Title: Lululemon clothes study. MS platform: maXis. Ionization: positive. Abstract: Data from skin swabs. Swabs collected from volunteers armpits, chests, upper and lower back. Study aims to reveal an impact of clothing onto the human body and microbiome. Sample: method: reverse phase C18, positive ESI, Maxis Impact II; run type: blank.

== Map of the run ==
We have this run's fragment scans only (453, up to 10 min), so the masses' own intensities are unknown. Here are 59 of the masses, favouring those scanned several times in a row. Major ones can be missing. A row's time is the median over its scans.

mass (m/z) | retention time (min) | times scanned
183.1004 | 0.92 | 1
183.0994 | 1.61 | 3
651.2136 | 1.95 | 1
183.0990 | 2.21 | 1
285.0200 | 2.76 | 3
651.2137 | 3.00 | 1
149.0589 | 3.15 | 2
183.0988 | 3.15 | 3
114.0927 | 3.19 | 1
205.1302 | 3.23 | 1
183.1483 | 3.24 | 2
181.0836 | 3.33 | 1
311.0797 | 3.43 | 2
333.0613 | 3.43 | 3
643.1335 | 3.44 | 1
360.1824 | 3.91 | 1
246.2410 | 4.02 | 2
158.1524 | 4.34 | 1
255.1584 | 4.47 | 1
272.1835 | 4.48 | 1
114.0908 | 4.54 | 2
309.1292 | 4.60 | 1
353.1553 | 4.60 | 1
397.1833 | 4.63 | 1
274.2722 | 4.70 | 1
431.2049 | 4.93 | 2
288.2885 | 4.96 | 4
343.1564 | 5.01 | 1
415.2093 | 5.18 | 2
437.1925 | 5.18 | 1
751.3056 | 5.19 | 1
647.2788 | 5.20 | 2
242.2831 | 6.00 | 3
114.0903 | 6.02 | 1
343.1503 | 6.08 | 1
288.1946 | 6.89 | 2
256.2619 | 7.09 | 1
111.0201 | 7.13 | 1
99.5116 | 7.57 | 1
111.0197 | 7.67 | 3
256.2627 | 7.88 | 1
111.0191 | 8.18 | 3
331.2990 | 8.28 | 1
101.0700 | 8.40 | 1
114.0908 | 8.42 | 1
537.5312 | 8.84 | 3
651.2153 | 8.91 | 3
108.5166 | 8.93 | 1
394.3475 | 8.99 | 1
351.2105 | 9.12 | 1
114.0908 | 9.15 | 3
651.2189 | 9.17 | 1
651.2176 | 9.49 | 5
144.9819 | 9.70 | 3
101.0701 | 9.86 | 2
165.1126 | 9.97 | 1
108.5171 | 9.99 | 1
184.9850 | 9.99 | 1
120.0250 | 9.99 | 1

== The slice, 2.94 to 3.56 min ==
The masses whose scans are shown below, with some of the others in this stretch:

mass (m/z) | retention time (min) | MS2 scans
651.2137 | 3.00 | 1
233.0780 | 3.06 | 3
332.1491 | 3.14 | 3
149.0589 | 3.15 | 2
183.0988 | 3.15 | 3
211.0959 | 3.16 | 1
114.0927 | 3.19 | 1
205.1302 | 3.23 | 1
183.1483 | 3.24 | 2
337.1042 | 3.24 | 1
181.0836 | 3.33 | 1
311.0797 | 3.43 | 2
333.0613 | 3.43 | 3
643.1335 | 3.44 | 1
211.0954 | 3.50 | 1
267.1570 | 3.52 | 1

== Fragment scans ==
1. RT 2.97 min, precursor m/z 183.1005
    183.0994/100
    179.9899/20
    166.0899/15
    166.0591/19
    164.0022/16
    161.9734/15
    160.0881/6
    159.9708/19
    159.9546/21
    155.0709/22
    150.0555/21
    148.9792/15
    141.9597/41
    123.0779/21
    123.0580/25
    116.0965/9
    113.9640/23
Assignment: Ion formula probably C10H15O3+. This scan alone may not settle the call. Some main peaks are unassigned, so the spectrum may be mixed.

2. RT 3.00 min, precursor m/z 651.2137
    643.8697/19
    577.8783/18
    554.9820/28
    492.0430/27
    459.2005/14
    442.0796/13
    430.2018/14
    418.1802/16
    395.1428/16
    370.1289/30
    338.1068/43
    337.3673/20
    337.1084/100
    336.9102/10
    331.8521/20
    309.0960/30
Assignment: Formula candidates: C27H39O18+ 0.37.

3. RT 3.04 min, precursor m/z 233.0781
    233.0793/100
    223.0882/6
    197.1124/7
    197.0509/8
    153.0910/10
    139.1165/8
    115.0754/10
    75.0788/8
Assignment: Ion formula probably C11H14NaO4+. Another ion of the same compound would help confirm this.

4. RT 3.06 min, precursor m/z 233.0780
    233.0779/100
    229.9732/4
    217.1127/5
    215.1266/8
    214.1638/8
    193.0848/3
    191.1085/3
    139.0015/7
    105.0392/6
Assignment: Ion formula probably C11H14NaO4+. Another ion of the same compound would help confirm this.

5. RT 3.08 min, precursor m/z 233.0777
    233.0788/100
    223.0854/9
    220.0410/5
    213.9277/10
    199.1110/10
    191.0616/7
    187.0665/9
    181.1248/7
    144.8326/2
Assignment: Ion formula probably C11H14NaO4+. Another ion of the same compound would help confirm this.

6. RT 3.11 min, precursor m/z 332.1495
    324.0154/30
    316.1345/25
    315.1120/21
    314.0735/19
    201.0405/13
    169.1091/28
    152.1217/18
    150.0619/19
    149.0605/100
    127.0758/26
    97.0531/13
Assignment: Ion formula probably C18H22NO5+. (p = 0.51).
Fragment ions: m/z 149.0605 C9H9O2+; m/z 127.0758 C7H11O2+

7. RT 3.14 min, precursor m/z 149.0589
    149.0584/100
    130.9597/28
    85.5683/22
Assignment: Ion formula probably C9H9O2+. This scan alone may not settle the call.

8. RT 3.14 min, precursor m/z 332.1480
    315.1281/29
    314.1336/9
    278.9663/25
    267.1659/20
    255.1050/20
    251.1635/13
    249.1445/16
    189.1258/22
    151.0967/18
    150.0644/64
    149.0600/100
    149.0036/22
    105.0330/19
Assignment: Ion formula probably C18H22NO5+. This scan alone may not settle the call. Some main peaks are unassigned, so the spectrum may be mixed.

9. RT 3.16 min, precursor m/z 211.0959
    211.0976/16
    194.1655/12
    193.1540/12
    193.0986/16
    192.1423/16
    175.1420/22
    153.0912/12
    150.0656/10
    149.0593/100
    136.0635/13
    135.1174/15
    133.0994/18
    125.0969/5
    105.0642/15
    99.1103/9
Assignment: [M+H]+ of C11H14O4, probably 2-(2-Hydroxyethoxy)ethyl benzoate, O=C(OCCOCCO)c1ccccc1. (p = 0.71). Class: Benzene and substituted derivatives. This scan alone may not settle the call.
Candidates for C11H14O4 [M+H]+, with the chance of each: 71% 2-(2-Hydroxyethoxy)ethyl benzoate, O=C(OCCOCCO)c1ccccc1; 29% not listed
Fragment ions: m/z 211.0976 C11H15O4+ (precursor); m/z 153.0912 C9H13O2+; m/z 149.0593 C9H9O2+; m/z 133.0994 C10H13+; m/z 125.0969 C8H13O+

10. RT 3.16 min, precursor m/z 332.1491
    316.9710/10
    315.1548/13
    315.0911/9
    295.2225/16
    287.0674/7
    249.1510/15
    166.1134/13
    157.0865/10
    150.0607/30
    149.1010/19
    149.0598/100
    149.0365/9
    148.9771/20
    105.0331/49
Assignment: Ion formula probably C18H22NO5+. (p = 0.81).
Fragment ions: m/z 157.0865 C8H13O3+; m/z 149.0598 C9H9O2+; m/z 105.0331 C7H5O+

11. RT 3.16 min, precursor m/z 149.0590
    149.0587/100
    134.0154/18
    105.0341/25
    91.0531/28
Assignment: C9H9O2+; most likely C9H8O2 as [M+H]+. No structure assigned. (p = 0.71).
Candidates for C9H8O2 [M+H]+, with the chance of each: 21% 2-cyclohepta-1,3,6-trien-1-yl-2-oxoacetaldehyde, O=CC(=O)C1=CC=CCC=C1; 5% Vinyl benzoate, C=COC(=O)c1ccccc1; 4% 2-cyclohepta-1,3,5-trien-1-yl-2-oxoacetaldehyde, O=CC(=O)C1=CC=CC=CC1; 70% not listed
Fragment ions: m/z 149.0587 C9H9O2+ (precursor); m/z 105.0341 C7H5O+; m/z 91.0531 C7H7+

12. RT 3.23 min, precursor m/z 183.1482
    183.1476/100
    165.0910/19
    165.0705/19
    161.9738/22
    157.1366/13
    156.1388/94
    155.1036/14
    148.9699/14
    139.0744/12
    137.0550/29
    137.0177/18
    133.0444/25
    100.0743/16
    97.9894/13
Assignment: Composition C10H19N2O+; not identified further. This scan alone may not settle the call.

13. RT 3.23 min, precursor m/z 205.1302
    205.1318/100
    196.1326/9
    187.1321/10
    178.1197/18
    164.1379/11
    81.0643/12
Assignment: Ion formula probably C10H18N2NaO+. This scan alone may not settle the call.

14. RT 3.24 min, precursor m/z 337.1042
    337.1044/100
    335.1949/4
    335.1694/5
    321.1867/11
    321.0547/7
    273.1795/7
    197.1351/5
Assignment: Ion formula probably C18H18NaO5+. Another ion of the same compound would help confirm this.

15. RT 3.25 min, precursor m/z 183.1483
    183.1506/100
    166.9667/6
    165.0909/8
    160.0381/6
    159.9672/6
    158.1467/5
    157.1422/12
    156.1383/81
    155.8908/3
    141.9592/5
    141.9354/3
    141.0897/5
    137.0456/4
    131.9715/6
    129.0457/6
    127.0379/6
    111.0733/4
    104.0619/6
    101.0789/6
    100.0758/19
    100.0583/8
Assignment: C10H19N2O+; most likely C10H18N2O as [M+H]+. No structure assigned. This scan alone may not settle the call. (p = 0.89).
Fragment ions: m/z 183.1506 C10H19N2O+ (precursor); m/z 156.1383 C9H18NO+; m/z 100.0758 C5H10NO+

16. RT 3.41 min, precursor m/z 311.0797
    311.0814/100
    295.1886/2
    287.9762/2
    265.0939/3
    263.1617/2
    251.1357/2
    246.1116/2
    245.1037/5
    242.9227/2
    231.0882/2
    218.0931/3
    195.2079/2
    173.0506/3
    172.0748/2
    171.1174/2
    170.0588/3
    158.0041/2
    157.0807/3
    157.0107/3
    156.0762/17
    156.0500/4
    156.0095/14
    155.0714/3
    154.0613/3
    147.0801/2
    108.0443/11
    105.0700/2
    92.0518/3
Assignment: [M+H]+ of C12H14N4O4S, probably Sulfadimethoxine, COc1cc(NS(=O)(=O)c2ccc(N)cc2)nc(OC)n1. (p = 0.75). Class: Benzene and substituted derivatives.
Candidates for C12H14N4O4S [M+H]+, with the chance of each: 75% Sulfadimethoxine, COc1cc(NS(=O)(=O)c2ccc(N)cc2)nc(OC)n1; 15% sulphamoprine, COc1cc(OC)nc(NS(=O)(=O)c2ccc(N)cc2)n1; 5% Sulfadoxine, COc1ncnc(NS(=O)(=O)c2ccc(N)cc2)c1OC; 5% not listed
Fragment ions: m/z 311.0814 C12H15N4O4S+ (precursor); m/z 265.0939 C11H13N4O4+; m/z 245.1037 C12H13N4O2+; m/z 231.0882 C11H11N4O2+; m/z 218.0931 C11H12N3O2+; m/z 172.0748 C11H10NO+; m/z 156.0762 C6H10N3O2+; m/z 155.0714 C8H11O3+; m/z 154.0613 C6H8N3O2+; m/z 147.0801 C10H11O+; m/z 108.0443 C6H6NO+; m/z 105.0700 C8H9+; m/z 92.0518 C3H10NS+

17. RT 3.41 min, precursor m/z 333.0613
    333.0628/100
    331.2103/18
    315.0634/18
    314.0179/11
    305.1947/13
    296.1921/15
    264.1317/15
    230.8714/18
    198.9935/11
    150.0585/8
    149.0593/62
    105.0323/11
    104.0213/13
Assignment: Elutes with scan 16, and together they fit one molecule, C12H14N4O4S, as [M+H]+ there and [M+Na]+ here. So this ion is probably C12H14N4NaO4S+.

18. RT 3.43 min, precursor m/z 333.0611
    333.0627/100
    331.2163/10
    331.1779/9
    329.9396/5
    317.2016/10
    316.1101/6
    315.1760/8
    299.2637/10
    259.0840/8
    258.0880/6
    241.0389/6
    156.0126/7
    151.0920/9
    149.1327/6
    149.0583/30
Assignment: Elutes with scan 16, and the two masses fit one molecule, C12H14N4O4S, as [M+H]+ there and [M+Na]+ here. That would make the ion C12H14N4NaO4S+.

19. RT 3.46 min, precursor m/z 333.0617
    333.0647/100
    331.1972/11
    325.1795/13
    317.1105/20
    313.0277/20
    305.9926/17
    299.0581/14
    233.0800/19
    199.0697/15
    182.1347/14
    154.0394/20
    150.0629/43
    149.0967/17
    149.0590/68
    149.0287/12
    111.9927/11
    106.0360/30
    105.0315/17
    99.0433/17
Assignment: Appears at about the same time as scan 16, and the two masses fit one molecule, C12H14N4O4S, as [M+H]+ there and [M+Na]+ here. [M+Na]+ of C12H14N4O4S; best candidate, uncertain: Sulfadimethoxine, COc1cc(NS(=O)(=O)c2ccc(N)cc2)nc(OC)n1. Another ion of the same compound would help confirm this. (p = 0.53).
Fragment ions: m/z 333.0647 C12H14N4NaO4S+ (precursor); m/z 150.0629 C5H9N3NaO+; m/z 149.0967 C10H13O+; m/z 106.0360 C3H5N3Na+; m/z 105.0315 C5H6NaO+

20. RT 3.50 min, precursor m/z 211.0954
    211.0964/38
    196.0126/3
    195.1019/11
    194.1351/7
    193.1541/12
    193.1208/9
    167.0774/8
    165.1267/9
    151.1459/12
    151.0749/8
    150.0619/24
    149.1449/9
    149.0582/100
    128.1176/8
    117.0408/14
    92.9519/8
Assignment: Ion formula probably C11H15O4+. (p = 0.64).
Fragment ions: m/z 211.0964 C11H15O4+ (precursor); m/z 151.0749 C9H11O2+; m/z 149.0582 C9H9O2+

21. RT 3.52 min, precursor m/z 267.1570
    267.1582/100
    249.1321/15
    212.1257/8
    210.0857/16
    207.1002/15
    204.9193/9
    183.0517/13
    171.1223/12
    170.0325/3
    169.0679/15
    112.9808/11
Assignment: Ion formula probably C15H23O4+. This scan alone may not settle the call.

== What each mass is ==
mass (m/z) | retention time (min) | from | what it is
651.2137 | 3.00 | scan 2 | unlabelled
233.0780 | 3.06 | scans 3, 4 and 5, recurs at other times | tentatively C11H14NaO4+ (perhaps background, or a peak's tail)
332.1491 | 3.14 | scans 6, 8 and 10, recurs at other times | tentatively C18H22NO5+ (perhaps background, or a peak's tail)
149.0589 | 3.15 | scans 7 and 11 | probably C9H8O2 [M+H]+
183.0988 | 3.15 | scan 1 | tentatively C10H15O3+ (the spectrum may be mixed)
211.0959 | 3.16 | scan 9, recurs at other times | likely 2-(2-Hydroxyethoxy)ethyl benzoate, C11H14O4 [M+H]+, usually a lab contaminant (perhaps background, or a peak's tail)
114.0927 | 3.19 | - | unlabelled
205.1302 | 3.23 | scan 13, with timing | probably [M+Na]+ of the molecule that gives 183.1483 (C10H18N2O)
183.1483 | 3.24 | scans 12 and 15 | probably C10H18N2O [M+H]+
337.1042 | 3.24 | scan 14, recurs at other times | tentatively C18H18NaO5+ (perhaps background, or a peak's tail)
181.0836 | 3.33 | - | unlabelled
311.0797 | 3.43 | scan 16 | likely Sulfadimethoxine, C12H14N4O4S [M+H]+, often an added standard
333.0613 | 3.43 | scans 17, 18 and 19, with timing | probably [M+Na]+ of the molecule that gives 311.0797 (likely Sulfadimethoxine), often an added standard
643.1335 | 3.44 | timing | probably [2M+Na]+ of the molecule that gives 311.0797 (likely Sulfadimethoxine), often an added standard
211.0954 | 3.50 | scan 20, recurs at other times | tentatively C11H15O4+ (perhaps background, or a peak's tail)
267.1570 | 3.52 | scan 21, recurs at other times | tentatively C15H23O4+ (perhaps background, or a peak's tail)

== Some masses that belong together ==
- At 3.24 min, 2 masses probably come from one molecule, C10H18N2O: 183.1483 [M+H]+ and 205.1302 [M+Na]+.
- At 3.43 min, 3 masses probably come from one molecule, likely Sulfadimethoxine (C12H14N4O4S), often an added standard: 311.0797 [M+H]+, 333.0613 [M+Na]+ and 643.1335 [2M+Na]+.